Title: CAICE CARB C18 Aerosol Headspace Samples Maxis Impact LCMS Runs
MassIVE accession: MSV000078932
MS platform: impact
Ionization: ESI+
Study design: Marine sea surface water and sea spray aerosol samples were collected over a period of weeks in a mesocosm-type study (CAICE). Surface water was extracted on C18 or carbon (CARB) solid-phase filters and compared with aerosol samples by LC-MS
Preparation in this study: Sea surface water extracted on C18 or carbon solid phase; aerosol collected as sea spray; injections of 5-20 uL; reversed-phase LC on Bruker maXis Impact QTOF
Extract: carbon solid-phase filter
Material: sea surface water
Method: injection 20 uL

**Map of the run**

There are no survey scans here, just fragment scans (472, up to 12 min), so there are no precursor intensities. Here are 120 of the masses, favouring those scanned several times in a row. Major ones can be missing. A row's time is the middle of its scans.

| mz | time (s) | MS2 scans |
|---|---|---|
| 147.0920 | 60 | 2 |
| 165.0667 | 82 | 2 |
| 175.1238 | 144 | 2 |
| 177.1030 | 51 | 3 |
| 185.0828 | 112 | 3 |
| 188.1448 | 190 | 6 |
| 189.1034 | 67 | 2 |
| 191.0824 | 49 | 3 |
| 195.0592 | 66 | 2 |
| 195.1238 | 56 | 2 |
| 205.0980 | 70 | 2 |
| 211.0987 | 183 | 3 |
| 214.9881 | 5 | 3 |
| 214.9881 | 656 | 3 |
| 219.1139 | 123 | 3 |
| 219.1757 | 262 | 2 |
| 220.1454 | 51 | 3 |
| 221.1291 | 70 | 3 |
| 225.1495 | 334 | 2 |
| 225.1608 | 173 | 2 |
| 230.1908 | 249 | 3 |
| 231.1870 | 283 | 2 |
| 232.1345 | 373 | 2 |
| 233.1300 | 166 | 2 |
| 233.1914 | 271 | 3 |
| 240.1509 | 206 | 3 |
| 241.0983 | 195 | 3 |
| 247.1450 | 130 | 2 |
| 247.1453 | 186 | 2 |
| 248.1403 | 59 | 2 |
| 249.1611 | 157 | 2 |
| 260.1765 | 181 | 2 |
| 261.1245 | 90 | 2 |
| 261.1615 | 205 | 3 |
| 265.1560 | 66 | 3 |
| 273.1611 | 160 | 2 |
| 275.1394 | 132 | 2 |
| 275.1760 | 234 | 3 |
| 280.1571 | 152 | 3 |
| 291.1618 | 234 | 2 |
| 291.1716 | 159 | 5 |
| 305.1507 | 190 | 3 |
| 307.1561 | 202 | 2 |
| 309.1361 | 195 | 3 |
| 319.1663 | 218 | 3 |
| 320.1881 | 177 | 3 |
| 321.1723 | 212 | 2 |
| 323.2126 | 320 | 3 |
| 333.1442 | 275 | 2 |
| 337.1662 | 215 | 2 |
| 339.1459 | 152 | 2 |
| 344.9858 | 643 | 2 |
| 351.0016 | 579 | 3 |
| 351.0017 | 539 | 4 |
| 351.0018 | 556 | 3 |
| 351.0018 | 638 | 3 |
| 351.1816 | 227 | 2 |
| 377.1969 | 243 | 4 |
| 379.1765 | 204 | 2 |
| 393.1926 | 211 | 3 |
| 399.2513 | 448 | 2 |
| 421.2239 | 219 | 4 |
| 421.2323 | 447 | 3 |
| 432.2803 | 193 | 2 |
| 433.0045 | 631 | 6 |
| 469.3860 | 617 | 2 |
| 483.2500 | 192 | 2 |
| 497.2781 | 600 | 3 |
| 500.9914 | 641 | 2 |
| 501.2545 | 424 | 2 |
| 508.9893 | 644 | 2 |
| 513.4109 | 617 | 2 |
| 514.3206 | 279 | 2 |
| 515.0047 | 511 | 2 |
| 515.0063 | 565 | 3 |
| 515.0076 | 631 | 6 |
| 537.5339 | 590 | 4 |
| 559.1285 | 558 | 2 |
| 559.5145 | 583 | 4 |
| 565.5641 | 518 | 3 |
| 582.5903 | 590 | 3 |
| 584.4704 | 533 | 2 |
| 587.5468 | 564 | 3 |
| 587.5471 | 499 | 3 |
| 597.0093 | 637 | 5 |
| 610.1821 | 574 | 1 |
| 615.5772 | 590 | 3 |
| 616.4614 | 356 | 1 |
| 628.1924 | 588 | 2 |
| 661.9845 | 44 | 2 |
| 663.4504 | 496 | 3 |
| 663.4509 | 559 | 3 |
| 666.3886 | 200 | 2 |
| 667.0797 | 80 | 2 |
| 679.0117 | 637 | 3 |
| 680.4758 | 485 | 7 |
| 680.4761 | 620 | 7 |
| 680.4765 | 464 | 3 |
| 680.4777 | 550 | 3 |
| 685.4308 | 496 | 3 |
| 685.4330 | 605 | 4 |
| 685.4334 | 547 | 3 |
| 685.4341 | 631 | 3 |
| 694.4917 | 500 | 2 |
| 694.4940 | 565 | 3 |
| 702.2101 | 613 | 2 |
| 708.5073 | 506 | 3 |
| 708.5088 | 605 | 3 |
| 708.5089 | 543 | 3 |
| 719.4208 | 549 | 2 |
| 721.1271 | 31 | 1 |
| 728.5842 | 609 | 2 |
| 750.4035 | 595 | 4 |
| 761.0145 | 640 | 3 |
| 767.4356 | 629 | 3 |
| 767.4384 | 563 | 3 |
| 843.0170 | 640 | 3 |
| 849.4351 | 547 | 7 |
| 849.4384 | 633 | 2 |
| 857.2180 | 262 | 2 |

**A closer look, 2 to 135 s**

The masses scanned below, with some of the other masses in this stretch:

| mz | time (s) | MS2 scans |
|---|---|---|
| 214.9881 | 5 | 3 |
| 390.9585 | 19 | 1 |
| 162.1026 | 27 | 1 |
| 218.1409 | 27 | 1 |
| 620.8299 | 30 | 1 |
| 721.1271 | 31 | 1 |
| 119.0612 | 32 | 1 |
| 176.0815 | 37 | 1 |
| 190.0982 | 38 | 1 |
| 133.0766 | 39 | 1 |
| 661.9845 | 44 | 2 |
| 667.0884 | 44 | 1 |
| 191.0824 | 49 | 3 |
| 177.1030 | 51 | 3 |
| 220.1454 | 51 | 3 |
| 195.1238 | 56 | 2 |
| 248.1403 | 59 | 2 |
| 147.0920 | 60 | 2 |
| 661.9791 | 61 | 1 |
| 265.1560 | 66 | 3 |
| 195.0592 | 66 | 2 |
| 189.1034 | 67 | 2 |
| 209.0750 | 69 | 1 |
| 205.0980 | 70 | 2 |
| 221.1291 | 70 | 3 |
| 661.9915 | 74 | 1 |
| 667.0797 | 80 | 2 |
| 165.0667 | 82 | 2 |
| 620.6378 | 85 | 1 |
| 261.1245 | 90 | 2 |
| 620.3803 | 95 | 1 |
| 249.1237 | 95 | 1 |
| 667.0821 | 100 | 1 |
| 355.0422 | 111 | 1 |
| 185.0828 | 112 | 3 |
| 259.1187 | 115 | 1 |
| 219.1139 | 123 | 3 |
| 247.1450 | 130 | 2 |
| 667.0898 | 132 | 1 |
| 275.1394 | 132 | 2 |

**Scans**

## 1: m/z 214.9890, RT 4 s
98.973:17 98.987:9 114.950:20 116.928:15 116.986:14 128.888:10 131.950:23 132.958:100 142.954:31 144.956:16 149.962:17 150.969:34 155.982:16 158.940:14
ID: Reads as inorganic or metal-containing ion. This scan alone may not settle the call. Estimated probability 0.78.

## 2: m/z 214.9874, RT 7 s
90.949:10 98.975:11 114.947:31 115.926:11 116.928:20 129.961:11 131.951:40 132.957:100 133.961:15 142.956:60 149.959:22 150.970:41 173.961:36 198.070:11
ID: Reads as inorganic or metal-containing ion. Estimated probability 0.80.

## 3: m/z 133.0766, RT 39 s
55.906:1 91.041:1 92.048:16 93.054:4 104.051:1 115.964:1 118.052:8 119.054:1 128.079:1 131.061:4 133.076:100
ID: The ion is C8H9N2+. Estimated probability 1.00.
Fragment ions: 92.048 C6H6N+ (loss of C2H3N) | 133.076 precursor

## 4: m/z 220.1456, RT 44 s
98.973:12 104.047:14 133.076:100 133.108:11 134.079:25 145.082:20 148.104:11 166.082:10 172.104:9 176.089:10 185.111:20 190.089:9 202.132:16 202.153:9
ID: Tentative composition C12H18N3O+. This scan alone may not settle the call.

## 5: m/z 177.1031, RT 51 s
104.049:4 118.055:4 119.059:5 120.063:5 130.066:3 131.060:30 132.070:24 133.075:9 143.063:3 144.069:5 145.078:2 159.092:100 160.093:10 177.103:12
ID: C10H13N2O+; most likely C10H12N2O as [M+H]+. No structure assigned. This scan alone may not settle the call. Estimated probability 0.78.
Fragment ions: 119.059 C7H7N2+ (loss of C3H6O) | 131.060 C8H7N2+ (loss of C2H6O) | 159.092 C10H11N2+ (loss of H2O) | 177.103 precursor
Structure candidates for C10H12N2O [M+H]+, most likely first: 32% 3-(1H-benzimidazol-2-yl)propan-1-ol, OCCCc1nc2ccccc2[nH]1 | 68% not listed

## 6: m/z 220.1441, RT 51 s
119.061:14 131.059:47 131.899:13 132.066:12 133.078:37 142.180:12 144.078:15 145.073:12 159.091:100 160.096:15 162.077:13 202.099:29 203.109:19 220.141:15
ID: Tentative composition C12H18N3O+. Estimated probability 0.68.
Fragment ions: 119.061 C7H7N2+ | 131.059 C8H7N2+ (loss of C4H11NO) | 133.078 C8H9N2+ (loss of C4H9NO) | 159.091 C10H11N2+ (loss of C2H7NO)

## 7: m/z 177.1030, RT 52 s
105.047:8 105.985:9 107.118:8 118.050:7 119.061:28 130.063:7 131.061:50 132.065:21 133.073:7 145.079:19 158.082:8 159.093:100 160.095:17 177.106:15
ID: C10H13N2O+; most likely C10H12N2O as [M+H]+. No structure assigned. This scan alone may not settle the call. Estimated probability 0.83.
Fragment ions: 119.061 C7H7N2+ (loss of C3H6O) | 131.061 C8H7N2+ (loss of C2H6O) | 159.093 C10H11N2+ (loss of H2O)
Structure candidates for C10H12N2O [M+H]+, most likely first: 37% 3-(1H-benzimidazol-2-yl)propan-1-ol, OCCCc1nc2ccccc2[nH]1 | 63% not listed

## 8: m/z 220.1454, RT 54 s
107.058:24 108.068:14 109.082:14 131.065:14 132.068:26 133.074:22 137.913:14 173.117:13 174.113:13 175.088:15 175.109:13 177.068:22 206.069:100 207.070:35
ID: Tentative composition C12H18N3O+. This scan alone may not settle the call. Much of the strong signal is not assigned to this ion.

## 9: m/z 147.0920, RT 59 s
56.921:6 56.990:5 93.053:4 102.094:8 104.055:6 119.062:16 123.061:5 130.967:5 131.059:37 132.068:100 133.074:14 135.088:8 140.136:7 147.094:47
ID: Precursor loses C2H4 to 119.062. Tentative formulas, best first: C9H11N2+, score 0.73. Top candidate: [M+H]+ of C9H10N2. Assuming C9H11N2+: peaks explained: 131.059 C8H7N2+, 119.062 C7H7N2+.

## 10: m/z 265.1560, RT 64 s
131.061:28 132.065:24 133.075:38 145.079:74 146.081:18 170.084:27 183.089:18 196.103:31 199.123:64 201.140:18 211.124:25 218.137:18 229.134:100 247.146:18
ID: Precursor loses H2O to 247.146, 2 H2O to 229.134, 3 H2O to 211.124, CH2O2 + H2O to 201.140. Tentative formulas, best first: C12H26O4P+, score 0.61. Top candidate: [M+H]+ of C12H25O4P.

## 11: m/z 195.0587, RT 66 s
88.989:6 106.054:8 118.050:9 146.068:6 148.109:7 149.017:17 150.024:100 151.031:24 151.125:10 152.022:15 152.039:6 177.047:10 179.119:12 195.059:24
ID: Tentative composition C9H11N2OS+. This scan alone may not settle the call. Estimated probability 0.71.
Fragment ions: 149.017 C7H5N2S+ (loss of C2H6O) | 151.031 C7H7N2S+ (loss of C2H4O) | 177.047 C9H9N2S+ (loss of H2O) | 195.059 precursor

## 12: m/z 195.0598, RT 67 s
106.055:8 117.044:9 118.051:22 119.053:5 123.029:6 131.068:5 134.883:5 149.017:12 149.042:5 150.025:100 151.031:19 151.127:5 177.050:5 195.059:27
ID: Tentative composition C9H11N2OS+. This scan alone may not settle the call. Estimated probability 0.63.
Fragment ions: 117.044 C7H5N2+ (loss of C2H6OS) | 149.017 C7H5N2S+ (loss of C2H6O) | 151.031 C7H7N2S+ (loss of C2H4O) | 177.050 C9H9N2S+ (loss of H2O) | 195.059 precursor

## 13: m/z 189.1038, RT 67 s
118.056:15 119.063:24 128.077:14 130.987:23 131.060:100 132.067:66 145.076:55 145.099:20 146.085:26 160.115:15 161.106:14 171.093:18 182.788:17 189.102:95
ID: [M+H]+ of C11H12N2O; best candidate, uncertain: 4-(1H-benzimidazol-2-yl)butan-2-one, CC(=O)CCc1nc2ccccc2[nH]1. Estimated probability 0.56. Class: Benzimidazoles. This scan alone may not settle the call.
Fragment ions: 131.060 C8H7N2+ (loss of C3H6O) | 145.076 C9H9N2+ (loss of C2H4O) | 161.106 C10H13N2+ (loss of CO) | 171.093 C11H11N2+ (loss of H2O) | 189.102 precursor
Structure candidates for C11H12N2O [M+H]+, most likely first: 56% 4-(1H-benzimidazol-2-yl)butan-2-one, CC(=O)CCc1nc2ccccc2[nH]1 | 3% 3-methyl-3,4-dihydro-1H-[1,4]oxazino[4,3-a]benzimidazole, CC1Cn2c(nc3ccccc32)CO1 | 41% not listed

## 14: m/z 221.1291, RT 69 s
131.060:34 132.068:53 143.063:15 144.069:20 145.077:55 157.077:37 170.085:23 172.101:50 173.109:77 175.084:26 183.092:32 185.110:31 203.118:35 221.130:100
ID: Tentative composition C12H17N2O2+. Estimated probability 0.73.
Fragment ions: 131.060 C8H7N2+ (loss of C4H10O2) | 145.077 C9H9N2+ (loss of C3H8O2) | 157.077 C10H9N2+ | 173.109 C11H13N2+ (loss of CH4O2) | 203.118 C12H15N2O+ (loss of H2O) | 221.130 precursor

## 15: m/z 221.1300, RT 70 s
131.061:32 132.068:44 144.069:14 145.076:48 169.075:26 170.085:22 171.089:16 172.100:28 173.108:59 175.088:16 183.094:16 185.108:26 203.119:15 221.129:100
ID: Tentative composition C12H17N2O2+. Estimated probability 0.73.
Fragment ions: 131.061 C8H7N2+ (loss of C4H10O2) | 145.076 C9H9N2+ (loss of C3H8O2) | 169.075 C11H9N2+ | 173.108 C11H13N2+ (loss of CH4O2) | 175.088 C10H11N2O+ (loss of C2H6O) | 185.108 C12H13N2+ (loss of 2 H2O) | 203.119 C12H15N2O+ (loss of H2O) | 221.129 precursor

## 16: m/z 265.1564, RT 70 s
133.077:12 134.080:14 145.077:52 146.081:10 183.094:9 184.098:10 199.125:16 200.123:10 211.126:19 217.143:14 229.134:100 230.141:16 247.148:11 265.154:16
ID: Precursor loses H2O to 247.148, 3 H2O to 211.126. By mass alone: 134.080 C5H12NO3+. Tentative formulas, best first: C12H26O4P+, score 0.47; C14H21N2O3+, score 0.08.

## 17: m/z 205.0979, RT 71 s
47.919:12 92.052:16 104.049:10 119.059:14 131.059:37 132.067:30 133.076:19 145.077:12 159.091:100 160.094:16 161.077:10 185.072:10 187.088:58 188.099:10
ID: [M+H]+ of C11H12N2O2; best candidate, uncertain: 4-(1H-benzimidazol-2-yl)butanoic acid, O=C(O)CCCc1nc2ccccc2[nH]1. Estimated probability 0.60. Class: Benzimidazoles.
Fragment ions: 104.049 C7H6N+ | 119.059 C7H7N2+ (loss of C4H6O2) | 131.059 C8H7N2+ (loss of C3H6O2) | 133.076 C8H9N2+ (loss of C3H4O2) | 145.077 C9H9N2+ (loss of C2H4O2) | 159.091 C10H11N2+ (loss of CH2O2) | 187.088 C11H11N2O+ (loss of H2O)
Structure candidates for C11H12N2O2 [M+H]+, most likely first: 60% 4-(1H-benzimidazol-2-yl)butanoic acid, O=C(O)CCCc1nc2ccccc2[nH]1 | 9% 4-(1H-pyrrolo[3,2-c]pyridin-4-yl)butanoic acid, O=C(O)CCCc1nccc2[nH]ccc12 | 31% not listed

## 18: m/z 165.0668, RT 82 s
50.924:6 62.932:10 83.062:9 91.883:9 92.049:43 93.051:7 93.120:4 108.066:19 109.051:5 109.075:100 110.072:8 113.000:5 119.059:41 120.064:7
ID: Tentative formulas, best first: C8H9N2O2+, score 0.59. Top candidate: [M+H]+ of C8H8N2O2. Assuming C8H9N2O2+: assigned product ions: 119.059 C7H7N2+, 109.075 C6H9N2+, 92.049 C6H6N+, 83.062 C4H7N2+.

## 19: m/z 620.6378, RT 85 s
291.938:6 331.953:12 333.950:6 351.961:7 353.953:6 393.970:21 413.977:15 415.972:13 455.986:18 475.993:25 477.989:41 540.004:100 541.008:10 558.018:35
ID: Reads as inorganic or metal-containing ion. Estimated probability 0.80.

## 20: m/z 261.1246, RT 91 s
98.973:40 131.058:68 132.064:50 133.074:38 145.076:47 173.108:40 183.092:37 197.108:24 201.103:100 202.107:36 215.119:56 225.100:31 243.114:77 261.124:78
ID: Tentative composition C14H17N2O3+. This scan alone may not settle the call. Estimated probability 0.67.
Fragment ions: 132.064 C5H10NO3+ | 133.074 C8H9N2+ | 145.076 C9H9N2+ | 173.108 C11H13N2+ (loss of C3H4O3) | 183.092 C12H11N2+ (loss of C2H6O3) | 197.108 C13H13N2+ (loss of CH2O2 + H2O) | 201.103 C12H13N2O+ (loss of C2H4O2) | 215.119 C13H15N2O+ (loss of CH2O2) | 225.100 C14H13N2O+ (loss of 2 H2O) | 243.114 C14H15N2O2+ (loss of H2O) | 261.124 precursor

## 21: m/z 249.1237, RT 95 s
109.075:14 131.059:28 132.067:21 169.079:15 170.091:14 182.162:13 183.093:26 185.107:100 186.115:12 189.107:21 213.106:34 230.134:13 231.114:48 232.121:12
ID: Precursor loses H2O to 231.114, 2 H2O to 213.106. Tentative formulas, best first: C10H21N2O3S+, score 0.54. Top candidate: [M+H]+ of C10H20N2O3S. Assuming C10H21N2O3S+: fragment formulas: 231.114 C10H19N2O2S+, 213.106 C10H17N2OS+, 189.107 C8H17N2OS+, 186.115 C9H16NO3+, 183.093 C9H15N2S+, 169.079 C8H13N2S+, 132.067 C5H10NO3+, 131.059 C8H7N2+, 109.075 C6H9N2+.

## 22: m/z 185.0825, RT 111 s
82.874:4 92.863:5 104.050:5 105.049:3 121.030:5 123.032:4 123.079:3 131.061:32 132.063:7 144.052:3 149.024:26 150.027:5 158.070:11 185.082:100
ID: Tentative composition C10H9N4+. This scan alone may not settle the call.

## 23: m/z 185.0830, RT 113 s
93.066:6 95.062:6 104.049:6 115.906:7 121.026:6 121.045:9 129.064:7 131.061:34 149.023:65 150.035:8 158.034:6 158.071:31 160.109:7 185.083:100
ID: Tentative composition C10H9N4+. This scan alone may not settle the call.

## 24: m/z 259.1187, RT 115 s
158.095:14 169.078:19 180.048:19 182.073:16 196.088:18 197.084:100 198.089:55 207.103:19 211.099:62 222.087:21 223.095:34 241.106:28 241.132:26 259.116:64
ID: Tentative formulas, best first: C13H15N4O2+, score 0.24.

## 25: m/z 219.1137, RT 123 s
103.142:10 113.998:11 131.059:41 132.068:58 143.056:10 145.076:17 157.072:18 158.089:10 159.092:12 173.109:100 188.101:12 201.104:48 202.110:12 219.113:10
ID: C12H15N2O2+; most likely C12H14N2O2 as [M+H]+. No structure assigned. Estimated probability 0.94. Class: Benzimidazoles.
Fragment ions: 131.059 C8H7N2+ (loss of C4H8O2) | 145.076 C9H9N2+ (loss of C3H6O2) | 159.092 C10H11N2+ (loss of C2H4O2) | 173.109 C11H13N2+ (loss of CH2O2) | 201.104 C12H13N2O+ (loss of H2O) | 219.113 precursor
Structure candidates for C12H14N2O2 [M+H]+, most likely first: 53% 5-(1H-benzimidazol-2-yl)pentanoic acid, O=C(O)CCCCc1nc2ccccc2[nH]1 | 3% 5-pyrazolo[1,5-a]pyridin-2-ylpentanoic acid, O=C(O)CCCCc1cc2ccccn2n1 | 44% not listed

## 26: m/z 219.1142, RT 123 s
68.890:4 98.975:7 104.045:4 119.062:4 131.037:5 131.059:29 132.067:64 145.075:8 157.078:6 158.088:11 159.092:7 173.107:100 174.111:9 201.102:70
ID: [M+H]+ of C12H14N2O2; best candidate, uncertain: 5-(1H-benzimidazol-2-yl)pentanoic acid, O=C(O)CCCCc1nc2ccccc2[nH]1. Estimated probability 0.52. Class: Benzimidazoles.
Fragment ions: 131.059 C8H7N2+ (loss of C4H8O2) | 145.075 C9H9N2+ (loss of C3H6O2) | 157.078 C10H9N2+ (loss of C2H6O2) | 159.092 C10H11N2+ (loss of C2H4O2) | 173.107 C11H13N2+ (loss of CH2O2) | 201.102 C12H13N2O+ (loss of H2O)
Structure candidates for C12H14N2O2 [M+H]+, most likely first: 52% 5-(1H-benzimidazol-2-yl)pentanoic acid, O=C(O)CCCCc1nc2ccccc2[nH]1 | 3% 5-pyrazolo[1,5-a]pyridin-2-ylpentanoic acid, O=C(O)CCCCc1cc2ccccn2n1 | 45% not listed

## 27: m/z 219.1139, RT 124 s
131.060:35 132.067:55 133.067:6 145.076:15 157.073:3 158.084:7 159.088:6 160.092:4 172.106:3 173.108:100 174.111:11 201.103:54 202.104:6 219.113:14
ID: [M+H]+ of C12H14N2O2; best candidate, uncertain: 5-(1H-benzimidazol-2-yl)pentanoic acid, O=C(O)CCCCc1nc2ccccc2[nH]1. Estimated probability 0.53. Class: Benzimidazoles.
Fragment ions: 131.060 C8H7N2+ (loss of C4H8O2) | 145.076 C9H9N2+ (loss of C3H6O2) | 173.108 C11H13N2+ (loss of CH2O2) | 201.103 C12H13N2O+ (loss of H2O) | 219.113 precursor
Structure candidates for C12H14N2O2 [M+H]+, most likely first: 53% 5-(1H-benzimidazol-2-yl)pentanoic acid, O=C(O)CCCCc1nc2ccccc2[nH]1 | 3% 5-pyrazolo[1,5-a]pyridin-2-ylpentanoic acid, O=C(O)CCCCc1cc2ccccn2n1 | 44% not listed

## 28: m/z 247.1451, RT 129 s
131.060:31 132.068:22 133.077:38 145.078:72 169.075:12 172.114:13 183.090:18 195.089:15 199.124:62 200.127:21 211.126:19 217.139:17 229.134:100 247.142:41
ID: Tentative composition C14H19N2O2+. This scan alone may not settle the call. Estimated probability 0.54.
Fragment ions: 131.060 C8H7N2+ | 133.077 C8H9N2+ | 145.078 C9H9N2+ | 169.075 C11H9N2+ | 172.114 C12H14N+ (loss of C2H5NO2) | 183.090 C12H11N2+ | 199.124 C13H15N2+ (loss of CH4O2) | 229.134 C14H17N2O+ (loss of H2O) | 247.142 precursor

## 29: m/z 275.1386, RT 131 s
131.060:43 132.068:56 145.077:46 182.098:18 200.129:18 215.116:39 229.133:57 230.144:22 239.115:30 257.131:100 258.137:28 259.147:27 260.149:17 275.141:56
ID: Tentative composition C15H19N2O3+. Estimated probability 0.59.
Fragment ions: 131.060 C8H7N2+ | 145.077 C9H9N2+ | 182.098 C13H12N+ (loss of C2H7NO3) | 215.116 C13H15N2O+ (loss of C2H4O2) | 229.133 C14H17N2O+ (loss of CH2O2) | 257.131 C15H17N2O2+ (loss of H2O) | 275.141 precursor

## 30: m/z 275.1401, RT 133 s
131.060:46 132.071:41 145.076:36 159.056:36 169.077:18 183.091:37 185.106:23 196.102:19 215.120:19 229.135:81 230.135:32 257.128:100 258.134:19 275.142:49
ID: Precursor loses CH2O2 to 229.135, C2H4O2 to 215.120. Tentative formulas, best first: C15H19N2O3+, score 0.49.

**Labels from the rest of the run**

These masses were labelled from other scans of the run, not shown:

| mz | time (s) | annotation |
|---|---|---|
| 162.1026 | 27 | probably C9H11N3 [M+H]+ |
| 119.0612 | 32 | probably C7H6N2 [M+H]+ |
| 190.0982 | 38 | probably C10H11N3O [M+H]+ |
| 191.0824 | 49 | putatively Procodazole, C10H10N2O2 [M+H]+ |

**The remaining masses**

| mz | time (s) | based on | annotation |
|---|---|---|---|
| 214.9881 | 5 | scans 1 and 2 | probably an inorganic or metal-containing ion |
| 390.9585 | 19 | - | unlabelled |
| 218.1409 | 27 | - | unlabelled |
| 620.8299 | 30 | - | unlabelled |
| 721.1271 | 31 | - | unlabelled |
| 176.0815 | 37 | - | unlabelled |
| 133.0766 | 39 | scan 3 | C8H9N2+ |
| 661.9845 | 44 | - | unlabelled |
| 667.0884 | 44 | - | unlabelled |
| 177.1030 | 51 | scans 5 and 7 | probably C10H12N2O [M+H]+ |
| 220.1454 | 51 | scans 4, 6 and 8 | tentatively C12H18N3O+ |
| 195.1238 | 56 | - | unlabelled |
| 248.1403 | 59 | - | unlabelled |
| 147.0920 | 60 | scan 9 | unlabelled |
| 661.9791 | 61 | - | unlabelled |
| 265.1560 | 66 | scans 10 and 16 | unlabelled |
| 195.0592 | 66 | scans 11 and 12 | tentatively C9H11N2OS+ |
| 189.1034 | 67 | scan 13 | tentatively 4-(1H-benzimidazol-2-yl)butan-2-one, C11H12N2O [M+H]+ |
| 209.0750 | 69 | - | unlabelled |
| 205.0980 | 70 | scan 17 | tentatively 4-(1H-benzimidazol-2-yl)butanoic acid, C11H12N2O2 [M+H]+ |
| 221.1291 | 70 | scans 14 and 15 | tentatively C12H17N2O2+ |
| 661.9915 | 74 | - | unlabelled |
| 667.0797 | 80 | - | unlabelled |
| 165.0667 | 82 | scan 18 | unlabelled |
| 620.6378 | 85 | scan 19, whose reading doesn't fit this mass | unlabelled |
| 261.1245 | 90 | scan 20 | tentatively C14H17N2O3+ |
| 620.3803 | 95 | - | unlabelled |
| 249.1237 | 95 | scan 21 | unlabelled |
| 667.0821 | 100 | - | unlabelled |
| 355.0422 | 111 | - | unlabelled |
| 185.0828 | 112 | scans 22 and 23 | tentatively C10H9N4+ |
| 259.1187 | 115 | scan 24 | unlabelled |
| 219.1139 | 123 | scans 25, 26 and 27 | tentatively 5-(1H-benzimidazol-2-yl)pentanoic acid, C12H14N2O2 [M+H]+ |
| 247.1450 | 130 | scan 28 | tentatively C14H19N2O2+ |
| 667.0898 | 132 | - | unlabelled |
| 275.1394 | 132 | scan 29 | tentatively C15H19N2O3+ |